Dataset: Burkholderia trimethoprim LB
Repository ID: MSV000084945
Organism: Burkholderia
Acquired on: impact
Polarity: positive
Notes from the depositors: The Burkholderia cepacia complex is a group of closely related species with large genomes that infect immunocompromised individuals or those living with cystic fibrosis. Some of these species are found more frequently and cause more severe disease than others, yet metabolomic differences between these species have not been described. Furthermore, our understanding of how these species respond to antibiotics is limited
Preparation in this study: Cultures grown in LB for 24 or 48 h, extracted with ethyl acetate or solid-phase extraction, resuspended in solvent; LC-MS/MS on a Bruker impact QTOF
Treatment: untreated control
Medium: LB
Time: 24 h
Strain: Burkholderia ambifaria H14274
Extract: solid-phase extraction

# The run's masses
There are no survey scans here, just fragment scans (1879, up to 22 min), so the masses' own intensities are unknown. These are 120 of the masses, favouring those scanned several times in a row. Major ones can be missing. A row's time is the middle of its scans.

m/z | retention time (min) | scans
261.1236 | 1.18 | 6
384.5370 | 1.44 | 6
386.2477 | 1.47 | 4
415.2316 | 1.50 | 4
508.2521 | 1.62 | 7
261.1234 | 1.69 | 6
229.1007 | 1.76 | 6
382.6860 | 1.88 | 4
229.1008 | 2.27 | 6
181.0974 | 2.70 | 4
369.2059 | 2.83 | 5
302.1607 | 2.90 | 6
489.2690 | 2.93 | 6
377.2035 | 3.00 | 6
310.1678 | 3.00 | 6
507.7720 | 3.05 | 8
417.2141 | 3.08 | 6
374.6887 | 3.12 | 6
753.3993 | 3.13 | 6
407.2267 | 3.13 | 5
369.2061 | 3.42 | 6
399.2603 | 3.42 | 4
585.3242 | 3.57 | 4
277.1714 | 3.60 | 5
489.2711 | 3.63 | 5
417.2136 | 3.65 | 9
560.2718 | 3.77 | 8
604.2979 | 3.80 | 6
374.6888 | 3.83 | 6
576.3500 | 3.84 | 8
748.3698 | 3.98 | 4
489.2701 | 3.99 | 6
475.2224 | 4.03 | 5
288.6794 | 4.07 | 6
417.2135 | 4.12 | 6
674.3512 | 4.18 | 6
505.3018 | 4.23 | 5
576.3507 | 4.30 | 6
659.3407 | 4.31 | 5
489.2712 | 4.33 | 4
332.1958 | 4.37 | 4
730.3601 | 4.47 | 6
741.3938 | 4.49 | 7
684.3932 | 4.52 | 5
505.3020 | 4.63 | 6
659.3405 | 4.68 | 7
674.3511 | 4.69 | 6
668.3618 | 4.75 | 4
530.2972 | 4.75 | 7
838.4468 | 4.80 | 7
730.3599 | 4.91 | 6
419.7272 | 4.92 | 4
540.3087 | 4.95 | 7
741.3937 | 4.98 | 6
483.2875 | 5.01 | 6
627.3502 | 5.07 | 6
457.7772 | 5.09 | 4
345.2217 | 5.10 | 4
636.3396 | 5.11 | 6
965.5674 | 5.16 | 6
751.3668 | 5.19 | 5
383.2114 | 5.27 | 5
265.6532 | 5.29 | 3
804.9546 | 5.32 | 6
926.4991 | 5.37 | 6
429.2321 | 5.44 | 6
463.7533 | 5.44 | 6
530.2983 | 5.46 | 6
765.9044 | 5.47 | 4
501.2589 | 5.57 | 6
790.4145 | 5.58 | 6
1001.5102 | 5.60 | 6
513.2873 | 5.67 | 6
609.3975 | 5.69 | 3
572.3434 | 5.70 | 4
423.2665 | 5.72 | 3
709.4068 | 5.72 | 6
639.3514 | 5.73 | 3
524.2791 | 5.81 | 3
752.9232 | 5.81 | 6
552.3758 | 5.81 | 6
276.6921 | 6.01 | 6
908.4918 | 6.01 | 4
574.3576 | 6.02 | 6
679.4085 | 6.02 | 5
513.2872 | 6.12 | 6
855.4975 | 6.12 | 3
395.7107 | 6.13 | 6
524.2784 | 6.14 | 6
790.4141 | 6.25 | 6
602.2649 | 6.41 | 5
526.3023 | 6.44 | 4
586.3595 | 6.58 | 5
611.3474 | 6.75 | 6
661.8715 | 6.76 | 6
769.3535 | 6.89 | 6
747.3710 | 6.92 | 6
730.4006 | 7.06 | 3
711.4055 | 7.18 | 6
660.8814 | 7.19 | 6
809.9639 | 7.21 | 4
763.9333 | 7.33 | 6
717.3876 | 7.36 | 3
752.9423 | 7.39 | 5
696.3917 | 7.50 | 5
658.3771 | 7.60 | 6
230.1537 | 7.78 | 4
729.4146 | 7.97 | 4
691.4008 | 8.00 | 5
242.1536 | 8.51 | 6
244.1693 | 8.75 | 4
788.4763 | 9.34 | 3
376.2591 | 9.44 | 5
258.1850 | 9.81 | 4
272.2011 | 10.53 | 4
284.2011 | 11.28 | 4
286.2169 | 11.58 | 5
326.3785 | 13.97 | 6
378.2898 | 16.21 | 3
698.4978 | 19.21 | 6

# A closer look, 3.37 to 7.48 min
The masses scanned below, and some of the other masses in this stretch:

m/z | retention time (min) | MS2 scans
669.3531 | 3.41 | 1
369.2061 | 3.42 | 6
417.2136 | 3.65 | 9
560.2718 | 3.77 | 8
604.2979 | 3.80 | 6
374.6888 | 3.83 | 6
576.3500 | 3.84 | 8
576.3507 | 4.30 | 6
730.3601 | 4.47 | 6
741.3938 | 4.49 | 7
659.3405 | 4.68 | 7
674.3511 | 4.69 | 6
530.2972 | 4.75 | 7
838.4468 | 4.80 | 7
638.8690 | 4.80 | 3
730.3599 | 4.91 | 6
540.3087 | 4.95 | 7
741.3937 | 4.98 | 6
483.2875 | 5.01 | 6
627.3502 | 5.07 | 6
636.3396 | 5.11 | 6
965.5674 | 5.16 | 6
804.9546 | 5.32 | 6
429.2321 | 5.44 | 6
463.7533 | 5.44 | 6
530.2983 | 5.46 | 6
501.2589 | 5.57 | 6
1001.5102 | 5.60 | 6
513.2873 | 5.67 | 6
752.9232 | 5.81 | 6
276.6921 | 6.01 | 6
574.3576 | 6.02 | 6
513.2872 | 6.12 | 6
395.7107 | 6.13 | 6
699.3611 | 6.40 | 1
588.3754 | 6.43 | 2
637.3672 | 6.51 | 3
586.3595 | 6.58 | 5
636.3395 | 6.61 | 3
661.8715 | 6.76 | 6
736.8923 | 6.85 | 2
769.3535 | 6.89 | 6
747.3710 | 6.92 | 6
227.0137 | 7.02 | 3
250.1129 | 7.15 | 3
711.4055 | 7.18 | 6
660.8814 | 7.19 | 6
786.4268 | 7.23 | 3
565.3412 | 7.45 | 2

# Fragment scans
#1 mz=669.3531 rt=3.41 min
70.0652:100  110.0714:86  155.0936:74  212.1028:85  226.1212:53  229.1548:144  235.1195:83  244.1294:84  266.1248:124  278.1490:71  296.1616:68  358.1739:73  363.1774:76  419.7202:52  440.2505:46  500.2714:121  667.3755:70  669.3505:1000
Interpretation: Low-mass fragments fit 70.0652 C4H8N+. Formula: undetermined. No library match.

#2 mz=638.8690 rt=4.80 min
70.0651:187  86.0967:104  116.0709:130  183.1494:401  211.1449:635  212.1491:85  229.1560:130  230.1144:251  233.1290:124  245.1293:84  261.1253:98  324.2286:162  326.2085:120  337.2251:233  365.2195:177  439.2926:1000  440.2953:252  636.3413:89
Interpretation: Low-mass fragments fit 116.0709 C5H10NO2+, 86.0967 C5H12N+, 70.0651 C4H8N+. Formula: undetermined. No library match.

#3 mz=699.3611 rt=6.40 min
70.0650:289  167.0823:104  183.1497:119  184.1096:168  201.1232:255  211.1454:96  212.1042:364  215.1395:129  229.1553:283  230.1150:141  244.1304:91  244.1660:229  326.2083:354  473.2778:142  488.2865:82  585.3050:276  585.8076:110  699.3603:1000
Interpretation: Low-mass fragments fit 70.0650 C4H8N+. Formula: undetermined. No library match.

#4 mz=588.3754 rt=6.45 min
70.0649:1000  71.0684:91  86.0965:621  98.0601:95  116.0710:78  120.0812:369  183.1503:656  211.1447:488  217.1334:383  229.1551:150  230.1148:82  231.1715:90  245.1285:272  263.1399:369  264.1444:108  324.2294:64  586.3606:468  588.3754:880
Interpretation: Tentatively CCC(C)C(NC(=O)C1CCCN1C(=O)C(N)Cc1ccccc1)C(=O)NC(CC(C)C)C(=O)NC(C(=O)O)C(C)C or a related isomer (C31H49N5O6, [M+H]+). (p = 0.52). Class: Polypeptides.
Annotated peaks: m/z 70.0649 C4H8N+; m/z 86.0965 C5H12N+; m/z 98.0601 C5H8NO+; m/z 116.0710 C5H10NO2+; m/z 120.0812 C8H10N+; m/z 211.1447 C11H19N2O2+; m/z 217.1334 C13H17N2O+; m/z 229.1551 C11H21N2O3+; m/z 231.1715 C11H23N2O3+; m/z 245.1285 C14H17N2O2+; m/z 263.1399 C14H19N2O3+; m/z 588.3754 C31H50N5O6+ (precursor)

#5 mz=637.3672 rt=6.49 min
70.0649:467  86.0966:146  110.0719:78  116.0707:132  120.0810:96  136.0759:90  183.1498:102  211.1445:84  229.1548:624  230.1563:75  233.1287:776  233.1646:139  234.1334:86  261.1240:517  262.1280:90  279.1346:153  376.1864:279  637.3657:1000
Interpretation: Low-mass fragments fit 136.0759 C8H10NO+, 120.0810 C8H10N+, 116.0707 C5H10NO2+, 86.0966 C5H12N+, 70.0649 C4H8N+. Formula: undetermined. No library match.

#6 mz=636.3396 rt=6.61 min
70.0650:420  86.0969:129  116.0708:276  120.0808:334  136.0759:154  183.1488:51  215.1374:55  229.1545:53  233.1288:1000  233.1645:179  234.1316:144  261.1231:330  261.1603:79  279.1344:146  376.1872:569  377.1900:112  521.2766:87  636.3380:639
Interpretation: Likely formula C34H45N5O7 ([M+H]+, ion C34H46N5O7+). (p = 0.98).
Candidates for C34H45N5O7 [M+H]+, with the chance of each: CCC(C)C(NC(=O)C(N)Cc1ccccc1)C(=O)N1CCCC1C(=O)NC(Cc1ccc(O)cc1)C(=O)N1CCCC1C(=O)O (in silico) (0.07); CC(C)CC(NC(=O)C(N)Cc1ccccc1)C(=O)N1CCCC1C(=O)NC(Cc1ccc(O)cc1)C(=O)N1CCCC1C(=O)O (in silico) (0.03); something else (0.90)
Annotated peaks: m/z 70.0650 C4H8N+; m/z 86.0969 C5H12N+; m/z 116.0708 C5H10NO2+; m/z 120.0808 C8H10N+; m/z 136.0759 C8H10NO+; m/z 229.1545 C11H21N2O3+; m/z 233.1288 C13H17N2O2+; m/z 233.1645 C14H21N2O+; m/z 261.1231 C14H17N2O3+; m/z 261.1603 C15H21N2O2+; m/z 279.1344 C14H19N2O4+; m/z 376.1872 C19H26N3O5+; m/z 521.2766 C29H37N4O5+ loss of C5H9NO2; m/z 636.3380 C34H46N5O7+ (precursor)

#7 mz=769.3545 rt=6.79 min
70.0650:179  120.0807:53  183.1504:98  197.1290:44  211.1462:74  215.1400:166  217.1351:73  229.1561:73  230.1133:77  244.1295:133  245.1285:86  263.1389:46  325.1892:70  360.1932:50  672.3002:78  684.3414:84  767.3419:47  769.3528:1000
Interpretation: Likely formula C39H50N6O9 ([M+Na]+, ion C39H50N6NaO9+). (p = 0.91). Class: Polypeptides. This ion alone may not settle the call.
Annotated peaks: m/z 70.0650 C4H8N+; m/z 120.0807 C8H10N+; m/z 229.1561 C14H22NaO+; m/z 230.1133 C9H16N3O4+; m/z 245.1285 C14H17N2O2+; m/z 263.1389 C14H19N2O3+; m/z 325.1892 C18H26N2NaO2+; m/z 684.3414 C38H46N5O7+ loss of CH4NNaO2; m/z 769.3528 C39H50N6NaO9+ (precursor)

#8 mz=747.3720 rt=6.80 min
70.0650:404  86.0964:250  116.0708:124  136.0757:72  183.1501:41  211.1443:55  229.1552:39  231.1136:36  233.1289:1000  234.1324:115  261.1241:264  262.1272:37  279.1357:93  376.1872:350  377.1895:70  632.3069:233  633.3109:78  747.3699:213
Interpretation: Comes out with scan 7, and the two masses fit one molecule, C39H50N6O9, as [M+Na]+ there and [M+H]+ here. So this ion is probably C39H51N6O9+.
Candidates for C39H50N6O9 [M+H]+, with the chance of each: CC(C)CC(NC(=O)C(Cc1ccccc1)NC(=O)C1CCC(=O)N1)C(=O)N1CCCC1C(=O)NC(Cc1ccc(O)cc1)C(=O)N1CCCC1C(=O)O (in silico) (0.16); something else (0.84)
Annotated peaks: m/z 70.0650 C4H8N+; m/z 86.0964 C5H12N+; m/z 116.0708 C5H10NO2+; m/z 136.0757 C8H10NO+; m/z 211.1443 C11H19N2O2+; m/z 233.1289 C13H17N2O2+; m/z 261.1241 C14H17N2O3+; m/z 279.1357 C15H15N6+; m/z 376.1872 C19H26N3O5+; m/z 632.3069 C34H42N5O7+ loss of C5H9NO2; m/z 747.3699 C39H51N6O9+ (precursor)

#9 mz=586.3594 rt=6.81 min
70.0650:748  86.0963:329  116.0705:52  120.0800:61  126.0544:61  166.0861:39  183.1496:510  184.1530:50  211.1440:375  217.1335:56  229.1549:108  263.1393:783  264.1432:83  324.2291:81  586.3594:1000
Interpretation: Likely formula C31H47N5O6 ([M+H]+, ion C31H48N5O6+). (p = 1.00).
Candidates for C31H47N5O6 [M+H]+, with the chance of each: CC(C)CC(N)C(=O)N1CCCC1C(=O)NC(CC(C)C)C(=O)N1CCCC1C(=O)NC(Cc1ccccc1)C(=O)O (0.27); CCC(C)C(NC(=O)C1CCCN1C(=O)C(N)CC(C)C)C(=O)N1CCCC1C(=O)NC(Cc1ccccc1)C(=O)O (in silico) (0.06); CCC(C)C(N)C(=O)N1CCCC1C(=O)NC(CC(C)C)C(=O)N1CCCC1C(=O)NC(Cc1ccccc1)C(=O)O (in silico) (0.03); something else (0.64)
Annotated peaks: m/z 70.0650 C4H8N+; m/z 86.0963 C5H12N+; m/z 116.0705 C5H10NO2+; m/z 120.0800 C8H10N+; m/z 126.0544 C6H8NO2+; m/z 166.0861 C9H12NO2+; m/z 211.1440 C11H19N2O2+; m/z 217.1335 C13H17N2O+; m/z 229.1549 C11H21N2O3+; m/z 263.1393 C14H19N2O3+; m/z 324.2291 C17H30N3O3+; m/z 586.3594 C31H48N5O6+ (precursor)

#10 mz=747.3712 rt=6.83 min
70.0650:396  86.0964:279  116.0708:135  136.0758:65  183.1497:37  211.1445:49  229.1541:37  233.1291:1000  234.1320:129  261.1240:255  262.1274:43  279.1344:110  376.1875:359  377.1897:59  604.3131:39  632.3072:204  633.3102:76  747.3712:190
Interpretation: Comes out with scan 7, and together they fit one molecule, C39H50N6O9, as [M+Na]+ there and [M+H]+ here. That would make the ion C39H51N6O9+.
Candidates for C39H50N6O9 [M+H]+, with the chance of each: CC(C)CC(NC(=O)C(Cc1ccccc1)NC(=O)C1CCC(=O)N1)C(=O)N1CCCC1C(=O)NC(Cc1ccc(O)cc1)C(=O)N1CCCC1C(=O)O (in silico) (0.16); something else (0.84)
Annotated peaks: m/z 70.0650 C4H8N+; m/z 86.0964 C5H12N+; m/z 116.0708 C5H10NO2+; m/z 136.0758 C8H10NO+; m/z 211.1445 C11H19N2O2+; m/z 233.1291 C13H17N2O2+; m/z 261.1240 C14H17N2O3+; m/z 376.1875 C19H26N3O5+; m/z 632.3072 C34H42N5O7+ loss of C5H9NO2; m/z 747.3712 C39H51N6O9+ (precursor)

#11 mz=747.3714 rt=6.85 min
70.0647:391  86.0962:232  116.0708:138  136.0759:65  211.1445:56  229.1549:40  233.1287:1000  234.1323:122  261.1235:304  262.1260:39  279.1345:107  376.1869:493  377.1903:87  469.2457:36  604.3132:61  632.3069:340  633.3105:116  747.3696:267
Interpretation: Appears at about the same time as scan 7, and the two masses fit one molecule, C39H50N6O9, as [M+Na]+ there and [M+H]+ here. That would make the ion C39H51N6O9+.
Candidates for C39H50N6O9 [M+H]+, with the chance of each: CC(C)CC(NC(=O)C(Cc1ccccc1)NC(=O)C1CCC(=O)N1)C(=O)N1CCCC1C(=O)NC(Cc1ccc(O)cc1)C(=O)N1CCCC1C(=O)O (in silico) (0.16); something else (0.84)
Annotated peaks: m/z 70.0647 C4H8N+; m/z 86.0962 C5H12N+; m/z 116.0708 C5H10NO2+; m/z 136.0759 C8H10NO+; m/z 211.1445 C11H19N2O2+; m/z 233.1287 C13H17N2O2+; m/z 261.1235 C14H17N2O3+; m/z 376.1869 C19H26N3O5+; m/z 604.3132 C33H42N5O6+ loss of C6H9NO3; m/z 632.3069 C34H42N5O7+ loss of C5H9NO2; m/z 747.3696 C39H51N6O9+ (precursor)

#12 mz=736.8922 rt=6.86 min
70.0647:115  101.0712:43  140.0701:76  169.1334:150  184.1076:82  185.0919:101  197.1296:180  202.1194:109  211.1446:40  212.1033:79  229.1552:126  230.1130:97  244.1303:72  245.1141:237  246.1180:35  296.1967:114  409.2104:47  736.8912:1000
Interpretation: Low-mass fragments fit 101.0712 C4H9N2O+, 70.0647 C4H8N+. Formula: undetermined. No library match.

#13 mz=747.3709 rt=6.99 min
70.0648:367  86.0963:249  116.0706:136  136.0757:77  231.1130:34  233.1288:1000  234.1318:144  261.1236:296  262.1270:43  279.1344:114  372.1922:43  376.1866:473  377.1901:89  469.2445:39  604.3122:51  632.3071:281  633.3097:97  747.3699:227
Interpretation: This mass peaks at the same time as that of scan 7, and together they fit one molecule, C39H50N6O9, as [M+Na]+ there and [M+H]+ here. The ion is then C39H51N6O9+.
Candidates for C39H50N6O9 [M+H]+, with the chance of each: CC(C)CC(NC(=O)C(Cc1ccccc1)NC(=O)C1CCC(=O)N1)C(=O)N1CCCC1C(=O)NC(Cc1ccc(O)cc1)C(=O)N1CCCC1C(=O)O (in silico) (0.16); something else (0.84)
Annotated peaks: m/z 70.0648 C4H8N+; m/z 86.0963 C5H12N+; m/z 116.0706 C5H10NO2+; m/z 136.0757 C8H10NO+; m/z 233.1288 C13H17N2O2+; m/z 261.1236 C14H17N2O3+; m/z 372.1922 C20H26N3O4+; m/z 376.1866 C19H26N3O5+; m/z 604.3122 C33H42N5O6+ loss of C6H9NO3; m/z 632.3071 C34H42N5O7+ loss of C5H9NO2; m/z 747.3699 C39H51N6O9+ (precursor)

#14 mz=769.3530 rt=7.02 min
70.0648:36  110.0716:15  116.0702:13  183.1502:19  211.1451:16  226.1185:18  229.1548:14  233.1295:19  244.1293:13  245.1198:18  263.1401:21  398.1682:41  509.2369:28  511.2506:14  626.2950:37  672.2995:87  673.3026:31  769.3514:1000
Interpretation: Likely formula C39H50N6O9 ([M+Na]+, ion C39H50N6NaO9+). (p = 0.92). Class: Polypeptides. This ion alone may not settle the call.
Annotated peaks: m/z 70.0648 C4H8N+; m/z 110.0716 C5H8N3+; m/z 116.0702 C5H10NO2+; m/z 226.1185 C10H16N3O3+; m/z 229.1548 C11H21N2O3+; m/z 244.1293 C10H18N3O4+; m/z 769.3514 C39H50N6NaO9+ (precursor)

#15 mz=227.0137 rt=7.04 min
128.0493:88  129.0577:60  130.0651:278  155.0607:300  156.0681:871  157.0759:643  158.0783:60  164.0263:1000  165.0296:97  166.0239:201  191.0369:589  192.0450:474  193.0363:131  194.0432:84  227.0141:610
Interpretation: [M+H]+ of C10H8Cl2N2, probably aminopyrrolnitrin, Nc1c(Cl)cccc1-c1c[nH]cc1Cl. (p = 0.72).
Candidates for C10H8Cl2N2 [M+H]+, with the chance of each: aminopyrrolnitrin, Nc1c(Cl)cccc1-c1c[nH]cc1Cl (0.72); something else (0.28)
Annotated peaks: m/z 128.0493 C9H6N+ loss of CH3Cl2N; m/z 130.0651 C9H8N+ loss of CHCl2N; m/z 157.0759 C10H9N2+ loss of Cl2; m/z 164.0263 C9H7ClN+ loss of CH2ClN; m/z 191.0369 C10H8ClN2+ loss of HCl; m/z 192.0450 C10H9ClN2+•; m/z 227.0141 C10H9Cl2N2+ (precursor)

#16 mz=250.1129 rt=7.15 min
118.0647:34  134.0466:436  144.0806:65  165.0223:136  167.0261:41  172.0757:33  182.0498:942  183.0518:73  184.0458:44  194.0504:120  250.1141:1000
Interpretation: Mass differences fit C4H8 to 194.0504, C5H8 to 182.0498. Formula: undetermined. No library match.

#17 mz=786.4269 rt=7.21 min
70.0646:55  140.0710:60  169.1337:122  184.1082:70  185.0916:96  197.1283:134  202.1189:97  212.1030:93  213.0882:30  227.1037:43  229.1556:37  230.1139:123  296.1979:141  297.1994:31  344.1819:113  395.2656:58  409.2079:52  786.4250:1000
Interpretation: Low-mass fragments fit 169.1337 C9H17N2O+, 140.0710 C7H10NO2+, 70.0646 C4H8N+. Formula: undetermined. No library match.

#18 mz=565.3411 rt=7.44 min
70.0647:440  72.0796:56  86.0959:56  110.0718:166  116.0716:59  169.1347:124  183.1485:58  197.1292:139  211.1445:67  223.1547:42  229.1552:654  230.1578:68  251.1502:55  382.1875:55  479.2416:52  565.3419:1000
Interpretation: Low-mass fragments fit 86.0959 C5H12N+, 70.0647 C4H8N+. Formula: undetermined. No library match.

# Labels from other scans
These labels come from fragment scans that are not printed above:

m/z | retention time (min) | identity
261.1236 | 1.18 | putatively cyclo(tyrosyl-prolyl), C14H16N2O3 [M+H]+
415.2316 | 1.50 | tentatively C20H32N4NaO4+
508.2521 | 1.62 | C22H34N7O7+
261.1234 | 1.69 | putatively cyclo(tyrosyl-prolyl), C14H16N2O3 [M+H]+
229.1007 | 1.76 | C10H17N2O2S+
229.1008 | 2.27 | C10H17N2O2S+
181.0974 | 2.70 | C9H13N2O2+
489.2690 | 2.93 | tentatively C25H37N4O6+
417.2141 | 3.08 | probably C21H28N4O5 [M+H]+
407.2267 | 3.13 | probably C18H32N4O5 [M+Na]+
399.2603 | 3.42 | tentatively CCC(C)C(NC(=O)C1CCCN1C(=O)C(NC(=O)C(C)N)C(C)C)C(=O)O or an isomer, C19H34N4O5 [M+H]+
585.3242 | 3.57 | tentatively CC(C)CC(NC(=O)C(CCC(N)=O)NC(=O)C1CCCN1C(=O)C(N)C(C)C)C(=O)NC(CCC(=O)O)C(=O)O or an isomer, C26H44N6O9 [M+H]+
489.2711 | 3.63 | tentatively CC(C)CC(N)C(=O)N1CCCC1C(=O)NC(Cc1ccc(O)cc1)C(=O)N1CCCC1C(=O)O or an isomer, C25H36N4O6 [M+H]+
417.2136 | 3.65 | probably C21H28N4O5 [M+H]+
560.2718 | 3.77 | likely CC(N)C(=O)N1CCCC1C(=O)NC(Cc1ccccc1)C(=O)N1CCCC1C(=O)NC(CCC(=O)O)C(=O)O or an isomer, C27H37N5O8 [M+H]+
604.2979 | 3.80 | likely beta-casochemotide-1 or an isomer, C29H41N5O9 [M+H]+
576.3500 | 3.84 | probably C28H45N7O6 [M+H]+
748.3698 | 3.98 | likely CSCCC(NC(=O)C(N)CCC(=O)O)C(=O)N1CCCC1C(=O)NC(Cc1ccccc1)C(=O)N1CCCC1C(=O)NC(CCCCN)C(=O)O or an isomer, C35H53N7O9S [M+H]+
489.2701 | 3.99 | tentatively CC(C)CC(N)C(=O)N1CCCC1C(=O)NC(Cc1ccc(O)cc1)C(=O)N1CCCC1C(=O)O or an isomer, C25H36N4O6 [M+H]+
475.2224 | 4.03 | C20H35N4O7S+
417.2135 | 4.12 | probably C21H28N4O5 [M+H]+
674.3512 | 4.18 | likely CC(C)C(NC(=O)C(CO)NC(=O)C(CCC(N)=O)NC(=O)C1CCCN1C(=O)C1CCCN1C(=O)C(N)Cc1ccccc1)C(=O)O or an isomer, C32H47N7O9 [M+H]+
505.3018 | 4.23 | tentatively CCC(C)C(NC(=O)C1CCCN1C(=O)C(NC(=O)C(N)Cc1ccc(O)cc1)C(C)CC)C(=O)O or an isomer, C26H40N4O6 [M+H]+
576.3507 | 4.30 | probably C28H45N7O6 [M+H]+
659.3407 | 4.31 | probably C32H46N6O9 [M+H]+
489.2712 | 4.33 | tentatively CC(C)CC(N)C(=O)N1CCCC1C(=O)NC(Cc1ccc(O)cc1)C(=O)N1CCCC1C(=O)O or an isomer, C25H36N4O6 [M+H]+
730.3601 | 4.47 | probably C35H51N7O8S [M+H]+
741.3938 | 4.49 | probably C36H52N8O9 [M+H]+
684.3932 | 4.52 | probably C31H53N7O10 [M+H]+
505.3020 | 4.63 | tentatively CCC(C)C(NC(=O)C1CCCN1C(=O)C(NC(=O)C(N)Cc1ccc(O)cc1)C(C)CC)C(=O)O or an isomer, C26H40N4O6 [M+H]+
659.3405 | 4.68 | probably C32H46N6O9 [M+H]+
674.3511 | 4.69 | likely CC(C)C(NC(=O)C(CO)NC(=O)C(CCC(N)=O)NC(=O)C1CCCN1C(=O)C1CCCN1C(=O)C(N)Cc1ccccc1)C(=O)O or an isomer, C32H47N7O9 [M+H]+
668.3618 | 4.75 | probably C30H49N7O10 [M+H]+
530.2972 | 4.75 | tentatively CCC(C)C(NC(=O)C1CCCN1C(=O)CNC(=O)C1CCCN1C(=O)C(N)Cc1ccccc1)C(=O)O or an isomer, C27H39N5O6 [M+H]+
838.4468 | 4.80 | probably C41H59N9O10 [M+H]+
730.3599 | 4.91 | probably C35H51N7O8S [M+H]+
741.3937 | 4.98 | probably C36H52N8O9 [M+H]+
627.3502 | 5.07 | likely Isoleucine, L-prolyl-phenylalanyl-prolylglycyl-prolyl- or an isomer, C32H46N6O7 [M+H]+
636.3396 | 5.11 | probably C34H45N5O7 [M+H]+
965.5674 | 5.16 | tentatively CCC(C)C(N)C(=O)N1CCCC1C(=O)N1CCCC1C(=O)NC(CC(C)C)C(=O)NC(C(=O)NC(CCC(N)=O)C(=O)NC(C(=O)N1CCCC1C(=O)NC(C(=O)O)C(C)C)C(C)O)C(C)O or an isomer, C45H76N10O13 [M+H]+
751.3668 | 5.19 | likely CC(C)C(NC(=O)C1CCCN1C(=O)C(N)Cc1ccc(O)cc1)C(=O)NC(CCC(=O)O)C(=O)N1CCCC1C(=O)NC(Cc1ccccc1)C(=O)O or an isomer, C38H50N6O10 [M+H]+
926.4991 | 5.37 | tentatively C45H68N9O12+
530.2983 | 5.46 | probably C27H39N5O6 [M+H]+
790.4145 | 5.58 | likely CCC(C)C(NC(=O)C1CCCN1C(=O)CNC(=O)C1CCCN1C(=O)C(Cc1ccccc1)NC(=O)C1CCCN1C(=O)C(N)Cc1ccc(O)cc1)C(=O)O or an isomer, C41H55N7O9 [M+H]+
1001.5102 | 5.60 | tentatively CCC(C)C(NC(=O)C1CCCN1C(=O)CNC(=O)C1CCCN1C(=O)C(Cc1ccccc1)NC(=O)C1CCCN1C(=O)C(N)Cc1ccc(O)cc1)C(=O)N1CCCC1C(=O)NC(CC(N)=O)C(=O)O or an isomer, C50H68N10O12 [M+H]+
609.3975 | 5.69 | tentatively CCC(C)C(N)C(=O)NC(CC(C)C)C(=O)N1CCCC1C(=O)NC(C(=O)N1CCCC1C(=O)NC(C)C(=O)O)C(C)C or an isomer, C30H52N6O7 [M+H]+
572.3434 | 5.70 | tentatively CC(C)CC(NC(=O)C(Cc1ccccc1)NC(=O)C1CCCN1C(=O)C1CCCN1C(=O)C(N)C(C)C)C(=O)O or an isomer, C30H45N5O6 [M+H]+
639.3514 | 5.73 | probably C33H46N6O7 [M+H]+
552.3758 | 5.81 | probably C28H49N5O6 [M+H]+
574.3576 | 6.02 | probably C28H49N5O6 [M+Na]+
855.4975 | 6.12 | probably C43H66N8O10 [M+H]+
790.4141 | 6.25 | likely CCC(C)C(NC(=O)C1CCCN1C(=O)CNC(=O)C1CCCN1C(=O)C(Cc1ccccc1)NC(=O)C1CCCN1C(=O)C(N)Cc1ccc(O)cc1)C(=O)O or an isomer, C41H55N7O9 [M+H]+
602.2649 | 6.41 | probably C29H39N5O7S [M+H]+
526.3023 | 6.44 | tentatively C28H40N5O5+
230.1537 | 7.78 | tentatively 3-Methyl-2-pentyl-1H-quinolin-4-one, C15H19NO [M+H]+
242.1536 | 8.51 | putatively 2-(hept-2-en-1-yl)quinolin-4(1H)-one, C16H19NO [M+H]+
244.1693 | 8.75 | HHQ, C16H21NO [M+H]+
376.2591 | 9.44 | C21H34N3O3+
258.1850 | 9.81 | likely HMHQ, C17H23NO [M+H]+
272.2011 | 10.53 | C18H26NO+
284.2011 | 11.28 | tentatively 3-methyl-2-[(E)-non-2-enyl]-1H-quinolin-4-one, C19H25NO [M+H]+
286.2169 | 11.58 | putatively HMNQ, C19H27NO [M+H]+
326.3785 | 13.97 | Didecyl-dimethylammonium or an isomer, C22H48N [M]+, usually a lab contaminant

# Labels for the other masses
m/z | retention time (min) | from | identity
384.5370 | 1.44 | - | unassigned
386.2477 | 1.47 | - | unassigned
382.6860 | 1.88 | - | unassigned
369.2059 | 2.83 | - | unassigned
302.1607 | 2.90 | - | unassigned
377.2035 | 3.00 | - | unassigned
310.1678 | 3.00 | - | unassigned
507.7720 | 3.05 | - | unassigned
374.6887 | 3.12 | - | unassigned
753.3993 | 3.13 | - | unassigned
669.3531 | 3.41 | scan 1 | unassigned
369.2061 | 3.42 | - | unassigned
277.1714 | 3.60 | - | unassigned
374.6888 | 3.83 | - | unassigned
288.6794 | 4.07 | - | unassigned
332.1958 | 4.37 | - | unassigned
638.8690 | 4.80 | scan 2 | unassigned
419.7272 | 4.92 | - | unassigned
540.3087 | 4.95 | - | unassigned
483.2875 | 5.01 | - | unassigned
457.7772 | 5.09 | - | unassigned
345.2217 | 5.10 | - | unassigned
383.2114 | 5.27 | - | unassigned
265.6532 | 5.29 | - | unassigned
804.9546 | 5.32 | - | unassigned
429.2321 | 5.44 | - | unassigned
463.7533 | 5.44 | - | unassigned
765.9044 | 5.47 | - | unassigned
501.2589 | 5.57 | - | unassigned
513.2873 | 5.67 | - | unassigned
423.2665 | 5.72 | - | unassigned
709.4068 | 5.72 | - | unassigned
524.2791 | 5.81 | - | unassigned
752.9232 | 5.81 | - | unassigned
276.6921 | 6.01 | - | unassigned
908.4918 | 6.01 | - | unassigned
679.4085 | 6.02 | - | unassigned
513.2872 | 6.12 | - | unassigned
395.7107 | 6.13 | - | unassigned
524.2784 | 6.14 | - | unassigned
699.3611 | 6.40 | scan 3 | unassigned
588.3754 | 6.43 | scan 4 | tentatively CCC(C)C(NC(=O)C1CCCN1C(=O)C(N)Cc1ccccc1)C(=O)NC(CC(C)C)C(=O)NC(C(=O)O)C(C)C or an isomer, C31H49N5O6 [M+H]+
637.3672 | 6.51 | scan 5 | unassigned
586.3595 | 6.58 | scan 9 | probably C31H47N5O6 [M+H]+
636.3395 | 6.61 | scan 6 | probably C34H45N5O7 [M+H]+
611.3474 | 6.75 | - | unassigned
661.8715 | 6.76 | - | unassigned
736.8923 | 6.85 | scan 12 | unassigned
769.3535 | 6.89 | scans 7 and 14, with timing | probably [M+Na]+ of the molecule that gives 747.3710 (C39H50N6O9)
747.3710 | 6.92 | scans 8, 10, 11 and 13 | probably C39H50N6O9 [M+H]+
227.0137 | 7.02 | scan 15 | likely aminopyrrolnitrin, C10H8Cl2N2 [M+H]+
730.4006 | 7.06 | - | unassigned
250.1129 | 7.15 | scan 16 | unassigned
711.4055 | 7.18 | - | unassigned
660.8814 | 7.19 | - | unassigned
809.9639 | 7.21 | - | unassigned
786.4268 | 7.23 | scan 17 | unassigned
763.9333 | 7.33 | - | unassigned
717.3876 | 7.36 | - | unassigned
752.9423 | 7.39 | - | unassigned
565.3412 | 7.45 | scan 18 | unassigned
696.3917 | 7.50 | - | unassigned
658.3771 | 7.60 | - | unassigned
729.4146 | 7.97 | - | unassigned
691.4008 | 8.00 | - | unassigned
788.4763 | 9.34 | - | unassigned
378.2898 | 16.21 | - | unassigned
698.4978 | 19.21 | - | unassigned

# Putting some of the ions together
- At 6.92 min, 2 masses probably come from one molecule, C39H50N6O9: 747.3710 [M+H]+ and 769.3535 [M+Na]+.